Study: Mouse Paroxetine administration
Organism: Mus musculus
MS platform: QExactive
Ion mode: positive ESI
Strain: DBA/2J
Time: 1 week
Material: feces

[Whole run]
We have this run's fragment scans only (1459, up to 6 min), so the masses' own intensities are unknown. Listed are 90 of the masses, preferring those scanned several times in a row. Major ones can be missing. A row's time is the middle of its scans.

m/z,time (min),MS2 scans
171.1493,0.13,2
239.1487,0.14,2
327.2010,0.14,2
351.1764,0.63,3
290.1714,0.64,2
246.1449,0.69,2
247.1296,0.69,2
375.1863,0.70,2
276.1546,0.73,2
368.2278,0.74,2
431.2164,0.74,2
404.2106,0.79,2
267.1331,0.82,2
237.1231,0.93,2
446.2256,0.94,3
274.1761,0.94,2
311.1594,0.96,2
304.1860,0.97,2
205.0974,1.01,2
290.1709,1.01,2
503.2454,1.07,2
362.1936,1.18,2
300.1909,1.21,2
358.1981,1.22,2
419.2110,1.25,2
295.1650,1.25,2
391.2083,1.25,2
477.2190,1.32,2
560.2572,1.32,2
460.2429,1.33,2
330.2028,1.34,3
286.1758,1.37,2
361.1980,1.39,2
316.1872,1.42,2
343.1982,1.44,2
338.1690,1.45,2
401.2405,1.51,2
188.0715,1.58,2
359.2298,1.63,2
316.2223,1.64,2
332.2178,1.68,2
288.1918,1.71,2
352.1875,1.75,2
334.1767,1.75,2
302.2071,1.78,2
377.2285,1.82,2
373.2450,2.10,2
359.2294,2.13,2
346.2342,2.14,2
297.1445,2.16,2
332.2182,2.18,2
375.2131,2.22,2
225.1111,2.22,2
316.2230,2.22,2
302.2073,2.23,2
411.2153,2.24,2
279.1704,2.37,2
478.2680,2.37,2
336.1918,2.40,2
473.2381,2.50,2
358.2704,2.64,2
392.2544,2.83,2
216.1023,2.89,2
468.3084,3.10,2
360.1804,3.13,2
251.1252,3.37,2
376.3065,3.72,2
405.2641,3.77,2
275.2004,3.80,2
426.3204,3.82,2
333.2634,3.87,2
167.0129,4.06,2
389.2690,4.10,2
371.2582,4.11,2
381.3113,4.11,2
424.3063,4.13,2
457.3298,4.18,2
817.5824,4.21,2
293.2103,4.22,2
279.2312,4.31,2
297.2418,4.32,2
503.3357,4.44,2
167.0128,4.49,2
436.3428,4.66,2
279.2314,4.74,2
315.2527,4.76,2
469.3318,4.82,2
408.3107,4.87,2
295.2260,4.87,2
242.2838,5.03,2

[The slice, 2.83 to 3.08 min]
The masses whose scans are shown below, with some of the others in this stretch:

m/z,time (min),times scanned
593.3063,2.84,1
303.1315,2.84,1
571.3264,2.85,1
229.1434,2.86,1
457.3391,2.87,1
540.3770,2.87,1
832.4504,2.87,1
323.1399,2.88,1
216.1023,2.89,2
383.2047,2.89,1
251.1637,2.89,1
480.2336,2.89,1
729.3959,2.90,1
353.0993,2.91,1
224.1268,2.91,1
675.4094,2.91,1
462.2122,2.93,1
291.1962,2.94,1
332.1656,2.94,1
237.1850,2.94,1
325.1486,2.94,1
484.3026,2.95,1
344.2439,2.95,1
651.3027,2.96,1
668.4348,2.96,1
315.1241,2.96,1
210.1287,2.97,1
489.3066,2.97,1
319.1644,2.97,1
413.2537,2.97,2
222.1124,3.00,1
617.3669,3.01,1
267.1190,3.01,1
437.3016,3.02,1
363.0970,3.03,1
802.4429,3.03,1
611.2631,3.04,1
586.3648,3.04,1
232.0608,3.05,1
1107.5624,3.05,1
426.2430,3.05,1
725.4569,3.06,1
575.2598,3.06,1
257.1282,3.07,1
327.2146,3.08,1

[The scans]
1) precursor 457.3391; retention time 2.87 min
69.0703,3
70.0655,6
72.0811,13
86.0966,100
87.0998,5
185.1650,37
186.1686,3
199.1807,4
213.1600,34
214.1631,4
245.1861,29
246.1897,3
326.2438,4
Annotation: C23H45N4O5+; most likely C23H44N4O5 as [M+H]+. No structure assigned. (p = 1.00).
Annotated peaks:
- 326.2438: C17H32N3O3+
- 245.1861: C12H25N2O3+
- 213.1600: C11H21N2O2+
- 185.1650: C10H21N2O+
- 86.0966: C5H12N+
- 72.0811: C4H10N+
- 70.0655: C4H8N+

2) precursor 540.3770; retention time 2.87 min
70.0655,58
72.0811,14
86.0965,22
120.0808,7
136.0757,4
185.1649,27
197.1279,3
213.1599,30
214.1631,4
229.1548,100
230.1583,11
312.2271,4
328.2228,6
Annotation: C27H50N5O6+; most likely C27H49N5O6 as [M+H]+. No structure assigned. (p = 0.99).
Annotated peaks:
- 328.2228: C16H30N3O4+
- 229.1548: C11H21N2O3+
- 213.1599: C11H21N2O2+
- 185.1649: C10H21N2O+
- 136.0757: C8H10NO+
- 120.0808: C8H10N+
- 86.0965: C5H12N+
- 72.0811: C4H10N+
- 70.0655: C4H8N+

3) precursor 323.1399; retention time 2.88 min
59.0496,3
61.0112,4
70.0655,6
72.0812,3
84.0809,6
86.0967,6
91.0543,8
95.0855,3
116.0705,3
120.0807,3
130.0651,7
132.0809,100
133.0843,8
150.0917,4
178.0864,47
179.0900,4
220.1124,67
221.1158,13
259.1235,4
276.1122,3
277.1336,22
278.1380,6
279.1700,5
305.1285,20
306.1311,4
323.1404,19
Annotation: C19H19N2O3+; most likely C19H18N2O3 as [M+H]+. No structure assigned. (p = 0.89).
Annotated peaks:
- 323.1404: C19H19N2O3+ precursor
- 305.1285: C19H17N2O2+
- 277.1336: C18H17N2O+
- 259.1235: C18H15N2+
- 220.1124: C16H14N+
- 178.0864: C10H12NO2+
- 132.0809: C9H10N+
- 130.0651: C9H8N+
- 91.0543: C7H7+
- 86.0967: C5H12N+
- 84.0809: C5H10N+
- 70.0655: C4H8N+
Candidates for C19H18N2O3 [M+H]+, with the chance of each:
- 0.19 O=C(CNC(Cc1ccccc1)C(=O)O)c1c[nH]c2ccccc12 (in silico)
- 0.81 none of these

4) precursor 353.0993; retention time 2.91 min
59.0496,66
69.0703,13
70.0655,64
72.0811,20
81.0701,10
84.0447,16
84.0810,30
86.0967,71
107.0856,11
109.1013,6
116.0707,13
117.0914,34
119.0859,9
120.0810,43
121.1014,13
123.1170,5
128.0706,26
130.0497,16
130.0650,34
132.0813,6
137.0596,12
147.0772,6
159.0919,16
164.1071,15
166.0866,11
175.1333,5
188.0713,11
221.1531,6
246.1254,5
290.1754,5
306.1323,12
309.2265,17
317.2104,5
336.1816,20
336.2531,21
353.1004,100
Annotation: Small ions: 159.0919 C10H11N2+, 132.0813 C9H10N+, 130.0650 C9H8N+, 130.0497 C5H8NO3+, 123.1170 C9H15+, 121.1014 C9H13+, 120.0810 C8H10N+, 119.0859 C9H11+, 117.0914 C6H13O2+, 116.0707 C5H10NO2+, 109.1013 C8H13+, 107.0856 C8H11+, 86.0967 C5H12N+, 84.0810 C5H10N+, 84.0447 C4H6NO+, 81.0701 C6H9+, 72.0811 C4H10N+, 70.0655 C4H8N+, 69.0703 C5H9+, 59.0496 C3H7O+. Tentative formulas, best first: C15H17N2O8+ 0.08.

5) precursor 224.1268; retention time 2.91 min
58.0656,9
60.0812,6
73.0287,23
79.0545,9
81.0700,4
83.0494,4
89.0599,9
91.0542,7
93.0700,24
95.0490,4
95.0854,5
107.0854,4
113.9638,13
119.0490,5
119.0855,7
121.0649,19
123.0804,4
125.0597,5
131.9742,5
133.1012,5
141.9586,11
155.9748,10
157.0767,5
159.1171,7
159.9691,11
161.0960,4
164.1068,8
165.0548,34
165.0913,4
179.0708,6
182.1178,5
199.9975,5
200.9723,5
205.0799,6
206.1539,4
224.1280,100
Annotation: Composition C12H18NO3+; not identified further. (p = 0.99).
Annotated peaks:
- 224.1280: C12H18NO3+ precursor
- 182.1178: C10H16NO2+
- 179.0708: C10H11O3+
- 165.0913: C10H13O2+
- 165.0548: C9H9O3+
- 164.1068: C10H14NO+
- 161.0960: C11H13O+
- 133.1012: C10H13+
- 125.0597: C7H9O2+
- 123.0804: C8H11O+
- 121.0649: C8H9O+
- 119.0855: C9H11+
- 119.0490: C8H7O+
- 107.0854: C8H11+
- 95.0854: C7H11+
- 95.0490: C6H7O+
- 93.0700: C7H9+
- 91.0542: C7H7+
- 83.0494: C5H7O+
- 81.0700: C6H9+
- 79.0545: C6H7+
- 73.0287: C3H5O2+
- 60.0812: C3H10N+
- 58.0656: C3H8N+

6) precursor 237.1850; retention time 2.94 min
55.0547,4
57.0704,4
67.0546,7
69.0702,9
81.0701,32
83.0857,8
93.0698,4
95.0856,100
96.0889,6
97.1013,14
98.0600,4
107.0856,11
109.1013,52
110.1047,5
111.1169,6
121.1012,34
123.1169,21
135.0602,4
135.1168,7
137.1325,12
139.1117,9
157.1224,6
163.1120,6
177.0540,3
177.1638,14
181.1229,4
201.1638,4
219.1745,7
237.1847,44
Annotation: C15H25O2+; most likely C15H24O2 as [M+H]+. No structure assigned. (p = 0.87).
Annotated peaks:
- 237.1847: C15H25O2+ precursor
- 219.1745: C15H23O+
- 181.1229: C11H17O2+
- 177.1638: C13H21+
- 163.1120: C11H15O+
- 157.1224: C9H17O2+
- 139.1117: C9H15O+
- 137.1325: C10H17+
- 135.1168: C10H15+
- 123.1169: C9H15+
- 121.1012: C9H13+
- 111.1169: C8H15+
- 109.1013: C8H13+
- 107.0856: C8H11+
- 97.1013: C7H13+
- 95.0856: C7H11+
- 83.0857: C6H11+
- 81.0701: C6H9+
- 69.0702: C5H9+
- 67.0546: C5H7+
- 55.0547: C4H7+

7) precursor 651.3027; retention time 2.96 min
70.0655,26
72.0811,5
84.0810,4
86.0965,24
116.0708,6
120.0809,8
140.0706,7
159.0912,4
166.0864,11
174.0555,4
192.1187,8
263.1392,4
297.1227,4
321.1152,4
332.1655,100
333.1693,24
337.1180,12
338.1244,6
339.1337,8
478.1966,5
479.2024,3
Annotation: C34H43N4O9+; most likely C34H42N4O9 as [M+H]+. No structure assigned. This scan alone may not settle the call. (p = 0.81).
Annotated peaks:
- 478.1966: C26H28N3O6+
- 339.1337: C19H19N2O4+
- 337.1180: C19H17N2O4+
- 174.0555: C10H8NO2+
- 166.0864: C9H12NO2+
- 140.0706: C7H10NO2+
- 120.0809: C8H10N+
- 116.0708: C5H10NO2+
- 86.0965: C5H12N+
- 84.0810: C5H10N+
- 72.0811: C4H10N+
- 70.0655: C4H8N+

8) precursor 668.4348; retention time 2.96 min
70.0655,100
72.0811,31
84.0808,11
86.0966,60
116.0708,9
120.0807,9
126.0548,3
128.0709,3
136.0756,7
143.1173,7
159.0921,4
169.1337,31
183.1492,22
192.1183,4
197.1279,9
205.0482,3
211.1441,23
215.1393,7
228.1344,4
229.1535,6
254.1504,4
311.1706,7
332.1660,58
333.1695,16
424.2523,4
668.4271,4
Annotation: [M+H]+ of C32H57N7O8; a weak lead is CCC(C)C(N)C(=O)N1CCCC1C(=O)NC(C(=O)NCC(=O)NC(CC(C)C)C(=O)NC(C(=O)NCC(=O)O)C(C)CC)C(C)C or something close to it. (p = 0.51).
Annotated peaks:
- 668.4271: C32H58N7O8+ precursor
- 215.1393: C10H19N2O3+
- 211.1441: C11H19N2O2+
- 197.1279: C10H17N2O2+
- 183.1492: C10H19N2O+
- 169.1337: C9H17N2O+
- 143.1173: C7H15N2O+
- 136.0756: C8H10NO+
- 120.0807: C8H10N+
- 116.0708: C5H10NO2+
- 86.0966: C5H12N+
- 84.0808: C5H10N+
- 72.0811: C4H10N+
- 70.0655: C4H8N+

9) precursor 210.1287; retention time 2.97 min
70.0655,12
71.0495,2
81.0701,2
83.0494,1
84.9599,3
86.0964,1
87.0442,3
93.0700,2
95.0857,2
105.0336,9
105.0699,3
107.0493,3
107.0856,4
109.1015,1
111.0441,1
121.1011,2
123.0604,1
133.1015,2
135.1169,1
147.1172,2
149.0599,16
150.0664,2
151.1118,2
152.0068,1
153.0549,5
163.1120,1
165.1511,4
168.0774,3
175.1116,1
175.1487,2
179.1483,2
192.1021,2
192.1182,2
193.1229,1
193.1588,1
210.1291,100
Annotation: Ion formula probably C12H17FNO+. This spectrum alone may not be enough to confirm it. (p = 0.77).
Annotated peaks:
- 210.1291: C12H17FNO+ precursor
- 192.1182: C12H15FN+
- 175.1116: C12H15O+
- 163.1120: C11H15O+
- 151.1118: C10H15O+
- 135.1169: C10H15+
- 123.0604: C8H8F+
- 121.1011: C9H13+
- 109.1015: C8H13+
- 107.0856: C8H11+
- 107.0493: C7H7O+
- 105.0699: C8H9+
- 105.0336: C7H5O+
- 95.0857: C7H11+
- 93.0700: C7H9+
- 86.0964: C5H12N+
- 83.0494: C5H7O+
- 81.0701: C6H9+
- 71.0495: C4H7O+
- 70.0655: C4H8N+
Candidates for C12H16FNO [M+H]+, with the chance of each:
- 0.13 [(3S,4R)-4-(4-fluorophenyl)piperidin-3-yl]methanol, OCC1CNCCC1c1ccc(F)cc1
- 0.87 none of these

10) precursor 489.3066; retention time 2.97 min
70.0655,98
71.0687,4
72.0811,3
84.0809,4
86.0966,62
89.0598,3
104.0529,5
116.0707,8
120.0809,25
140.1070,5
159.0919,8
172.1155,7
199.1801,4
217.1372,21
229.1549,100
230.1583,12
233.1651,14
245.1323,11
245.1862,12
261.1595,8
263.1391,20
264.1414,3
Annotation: Composition C26H41N4O5+; not identified further. This scan alone may not settle the call. (p = 0.95).
Annotated peaks:
- 263.1391: C14H19N2O3+
- 261.1595: C15H21N2O2+
- 245.1862: C12H25N2O3+
- 245.1323: C19H17+
- 233.1651: C14H21N2O+
- 229.1549: C11H21N2O3+
- 159.0919: C10H11N2+
- 140.1070: C8H14NO+
- 120.0809: C8H10N+
- 116.0707: C5H10NO2+
- 86.0966: C5H12N+
- 84.0809: C5H10N+
- 70.0655: C4H8N+

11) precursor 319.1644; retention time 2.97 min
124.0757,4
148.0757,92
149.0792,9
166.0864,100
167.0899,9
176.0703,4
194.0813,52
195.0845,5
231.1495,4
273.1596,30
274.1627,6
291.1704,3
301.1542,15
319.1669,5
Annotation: C17H23N2O4+; most likely C17H22N2O4 as [M+H]+. No structure assigned. (p = 0.96).
Annotated peaks:
- 319.1669: C17H23N2O4+ precursor
- 301.1542: C17H21N2O3+
- 273.1596: C16H21N2O2+
- 231.1495: C14H19N2O+
- 194.0813: C10H12NO3+
- 166.0864: C9H12NO2+
- 148.0757: C9H10NO+

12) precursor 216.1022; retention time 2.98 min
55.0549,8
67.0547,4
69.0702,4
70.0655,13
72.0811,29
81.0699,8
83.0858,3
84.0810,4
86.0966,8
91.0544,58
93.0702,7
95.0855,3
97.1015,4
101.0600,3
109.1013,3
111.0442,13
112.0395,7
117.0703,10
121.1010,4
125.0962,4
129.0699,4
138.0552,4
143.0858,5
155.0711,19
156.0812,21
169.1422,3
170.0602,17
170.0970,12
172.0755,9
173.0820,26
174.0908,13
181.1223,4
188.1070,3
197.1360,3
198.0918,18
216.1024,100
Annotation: Composition C13H14NO2+; not identified further. (p = 0.99).
Annotated peaks:
- 216.1024: C13H14NO2+ precursor
- 198.0918: C13H12NO+
- 188.1070: C12H14NO+
- 174.0908: C11H12NO+
- 172.0755: C11H10NO+
- 170.0970: C12H12N+
- 170.0602: C11H8NO+
- 156.0812: C11H10N+
- 143.0858: C11H11+
- 138.0552: C7H8NO2+
- 129.0699: C10H9+
- 117.0703: C9H9+
- 112.0395: C5H6NO2+
- 111.0442: C6H7O2+
- 101.0600: C5H9O2+
- 95.0855: C7H11+
- 93.0702: C7H9+
- 91.0544: C7H7+
- 84.0810: C5H10N+
- 81.0699: C6H9+
- 70.0655: C4H8N+
- 69.0702: C5H9+
- 67.0547: C5H7+
- 55.0549: C4H7+

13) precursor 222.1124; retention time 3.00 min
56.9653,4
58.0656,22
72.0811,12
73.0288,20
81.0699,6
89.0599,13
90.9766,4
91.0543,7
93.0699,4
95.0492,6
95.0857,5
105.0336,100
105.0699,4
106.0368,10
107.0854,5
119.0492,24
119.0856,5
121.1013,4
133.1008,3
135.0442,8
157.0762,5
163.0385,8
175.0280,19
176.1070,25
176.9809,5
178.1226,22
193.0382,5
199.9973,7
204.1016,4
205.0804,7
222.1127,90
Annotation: C12H16NO3+; most likely C12H15NO3 as [M+H]+. No structure assigned. (p = 0.82).
Annotated peaks:
- 222.1127: C12H16NO3+ precursor
- 204.1016: C12H14NO2+
- 178.1226: C11H16NO+
- 176.1070: C11H14NO+
- 163.0385: C9H7O3+
- 135.0442: C8H7O2+
- 121.1013: C9H13+
- 119.0856: C9H11+
- 119.0492: C8H7O+
- 107.0854: C8H11+
- 105.0699: C8H9+
- 105.0336: C7H5O+
- 95.0857: C7H11+
- 95.0492: C6H7O+
- 91.0543: C7H7+
- 81.0699: C6H9+
- 73.0288: C3H5O2+
- 72.0811: C4H10N+
- 58.0656: C3H8N+

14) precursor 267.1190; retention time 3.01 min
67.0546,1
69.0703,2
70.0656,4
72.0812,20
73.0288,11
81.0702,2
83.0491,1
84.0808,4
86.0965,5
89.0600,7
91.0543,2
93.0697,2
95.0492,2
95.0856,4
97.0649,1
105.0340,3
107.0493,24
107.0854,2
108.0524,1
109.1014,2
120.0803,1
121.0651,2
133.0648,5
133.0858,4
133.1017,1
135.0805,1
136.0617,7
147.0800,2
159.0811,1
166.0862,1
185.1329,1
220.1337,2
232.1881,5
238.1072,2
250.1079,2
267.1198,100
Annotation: Small ions: 109.1014 C8H13+, 107.0854 C8H11+, 95.0856 C7H11+, 93.0697 C7H9+, 91.0543 C7H7+, 89.0600 C4H9O2+, 81.0702 C6H9+, 73.0288 C3H5O2+, 72.0812 C4H10N+, 70.0656 C4H8N+, 69.0703 C5H9+, 67.0546 C5H7+. Tentative formulas, best first: C9H19N2O7+ 0.35.

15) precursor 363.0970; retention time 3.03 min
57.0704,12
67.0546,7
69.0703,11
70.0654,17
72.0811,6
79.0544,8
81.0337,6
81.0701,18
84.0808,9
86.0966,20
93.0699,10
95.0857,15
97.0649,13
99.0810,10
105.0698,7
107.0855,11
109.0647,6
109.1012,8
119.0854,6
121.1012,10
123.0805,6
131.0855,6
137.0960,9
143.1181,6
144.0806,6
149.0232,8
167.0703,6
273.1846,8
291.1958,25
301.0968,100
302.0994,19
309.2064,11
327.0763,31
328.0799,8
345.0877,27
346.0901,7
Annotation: Ion formula probably C20H15N2O5+.

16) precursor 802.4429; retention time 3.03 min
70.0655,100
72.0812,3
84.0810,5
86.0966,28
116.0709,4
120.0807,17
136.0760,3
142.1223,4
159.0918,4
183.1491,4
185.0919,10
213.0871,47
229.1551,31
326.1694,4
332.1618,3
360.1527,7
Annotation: Small ions: 120.0807 C8H10N+, 86.0966 C5H12N+, 84.0810 C5H10N+, 70.0655 C4H8N+.

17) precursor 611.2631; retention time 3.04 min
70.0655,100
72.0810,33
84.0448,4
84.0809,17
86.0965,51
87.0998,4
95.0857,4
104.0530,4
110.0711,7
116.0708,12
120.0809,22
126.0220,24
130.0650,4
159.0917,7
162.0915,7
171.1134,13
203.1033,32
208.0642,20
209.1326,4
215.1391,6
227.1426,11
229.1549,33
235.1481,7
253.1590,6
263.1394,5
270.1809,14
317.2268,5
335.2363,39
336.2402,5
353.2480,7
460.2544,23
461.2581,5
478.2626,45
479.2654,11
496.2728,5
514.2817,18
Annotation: Ion formula probably C26H47N2O10S2+. (p = 0.52).
Annotated peaks:
- 514.2817: C26H44NO7S+
- 478.2626: C22H40NO10+
- 263.1394: C14H19N2O3+
- 229.1549: C11H21N2O3+
- 227.1426: C16H19O+
- 215.1391: C10H19N2O3+
- 208.0642: C7H14NO4S+
- 203.1033: C8H15N2O4+
- 171.1134: C8H15N2O2+
- 162.0915: C10H12NO+
- 159.0917: C10H11N2+
- 130.0650: C9H8N+
- 126.0220: C2H8NO3S+
- 120.0809: C8H10N+
- 116.0708: C5H10NO2+
- 95.0857: C7H11+
- 86.0965: C5H12N+
- 84.0809: C5H10N+
- 84.0448: C4H6NO+
- 72.0810: C4H10N+
- 70.0655: C4H8N+

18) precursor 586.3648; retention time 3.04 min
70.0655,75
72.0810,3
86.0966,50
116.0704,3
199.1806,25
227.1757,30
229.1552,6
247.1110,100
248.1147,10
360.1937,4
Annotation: C28H52N5O6S+; most likely C28H51N5O6S as [M+H]+. No structure assigned. (p = 0.99). Class: Polypeptides.
Annotated peaks:
- 229.1552: C11H21N2O3+
- 227.1757: C12H23N2O2+
- 199.1806: C11H23N2O+
- 86.0966: C5H12N+
- 70.0655: C4H8N+

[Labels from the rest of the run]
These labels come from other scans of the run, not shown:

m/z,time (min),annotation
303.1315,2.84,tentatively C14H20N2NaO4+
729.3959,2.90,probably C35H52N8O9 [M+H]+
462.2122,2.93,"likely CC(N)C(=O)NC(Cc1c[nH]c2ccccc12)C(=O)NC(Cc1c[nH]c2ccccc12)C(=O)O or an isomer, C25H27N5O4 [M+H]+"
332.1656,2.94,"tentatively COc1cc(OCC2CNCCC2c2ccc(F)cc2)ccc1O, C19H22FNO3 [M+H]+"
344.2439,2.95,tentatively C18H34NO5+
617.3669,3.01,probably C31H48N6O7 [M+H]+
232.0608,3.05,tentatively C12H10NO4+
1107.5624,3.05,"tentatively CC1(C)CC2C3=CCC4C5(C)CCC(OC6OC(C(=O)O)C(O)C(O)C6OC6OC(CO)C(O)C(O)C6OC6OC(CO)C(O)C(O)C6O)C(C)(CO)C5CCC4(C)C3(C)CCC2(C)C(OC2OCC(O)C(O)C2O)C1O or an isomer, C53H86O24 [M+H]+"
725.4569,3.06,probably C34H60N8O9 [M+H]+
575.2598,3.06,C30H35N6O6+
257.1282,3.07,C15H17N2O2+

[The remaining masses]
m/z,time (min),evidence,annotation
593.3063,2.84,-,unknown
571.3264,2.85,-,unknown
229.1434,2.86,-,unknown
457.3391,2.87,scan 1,probably C23H44N4O5 [M+H]+
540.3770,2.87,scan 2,probably C27H49N5O6 [M+H]+
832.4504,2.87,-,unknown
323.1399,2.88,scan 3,probably C19H18N2O3 [M+H]+
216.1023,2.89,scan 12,C13H14NO2+
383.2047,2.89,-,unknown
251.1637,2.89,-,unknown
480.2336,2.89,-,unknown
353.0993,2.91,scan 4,unknown
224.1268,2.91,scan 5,C12H18NO3+
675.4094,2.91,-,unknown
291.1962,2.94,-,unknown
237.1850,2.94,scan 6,probably C15H24O2 [M+H]+
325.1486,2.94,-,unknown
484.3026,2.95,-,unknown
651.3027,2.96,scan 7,probably C34H42N4O9 [M+H]+
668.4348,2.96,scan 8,"tentatively CCC(C)C(N)C(=O)N1CCCC1C(=O)NC(C(=O)NCC(=O)NC(CC(C)C)C(=O)NC(C(=O)NCC(=O)O)C(C)CC)C(C)C or an isomer, C32H57N7O8 [M+H]+"
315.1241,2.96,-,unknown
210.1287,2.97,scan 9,tentatively C12H17FNO+
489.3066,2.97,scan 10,probably C26H41N4O5+
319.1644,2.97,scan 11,probably C17H22N2O4 [M+H]+
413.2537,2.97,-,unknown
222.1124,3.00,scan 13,probably C12H15NO3 [M+H]+
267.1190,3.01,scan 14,unknown
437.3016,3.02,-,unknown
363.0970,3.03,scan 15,tentatively C20H15N2O5+
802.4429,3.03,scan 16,unknown
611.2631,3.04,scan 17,tentatively C26H47N2O10S2+
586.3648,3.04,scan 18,probably C28H51N5O6S [M+H]+
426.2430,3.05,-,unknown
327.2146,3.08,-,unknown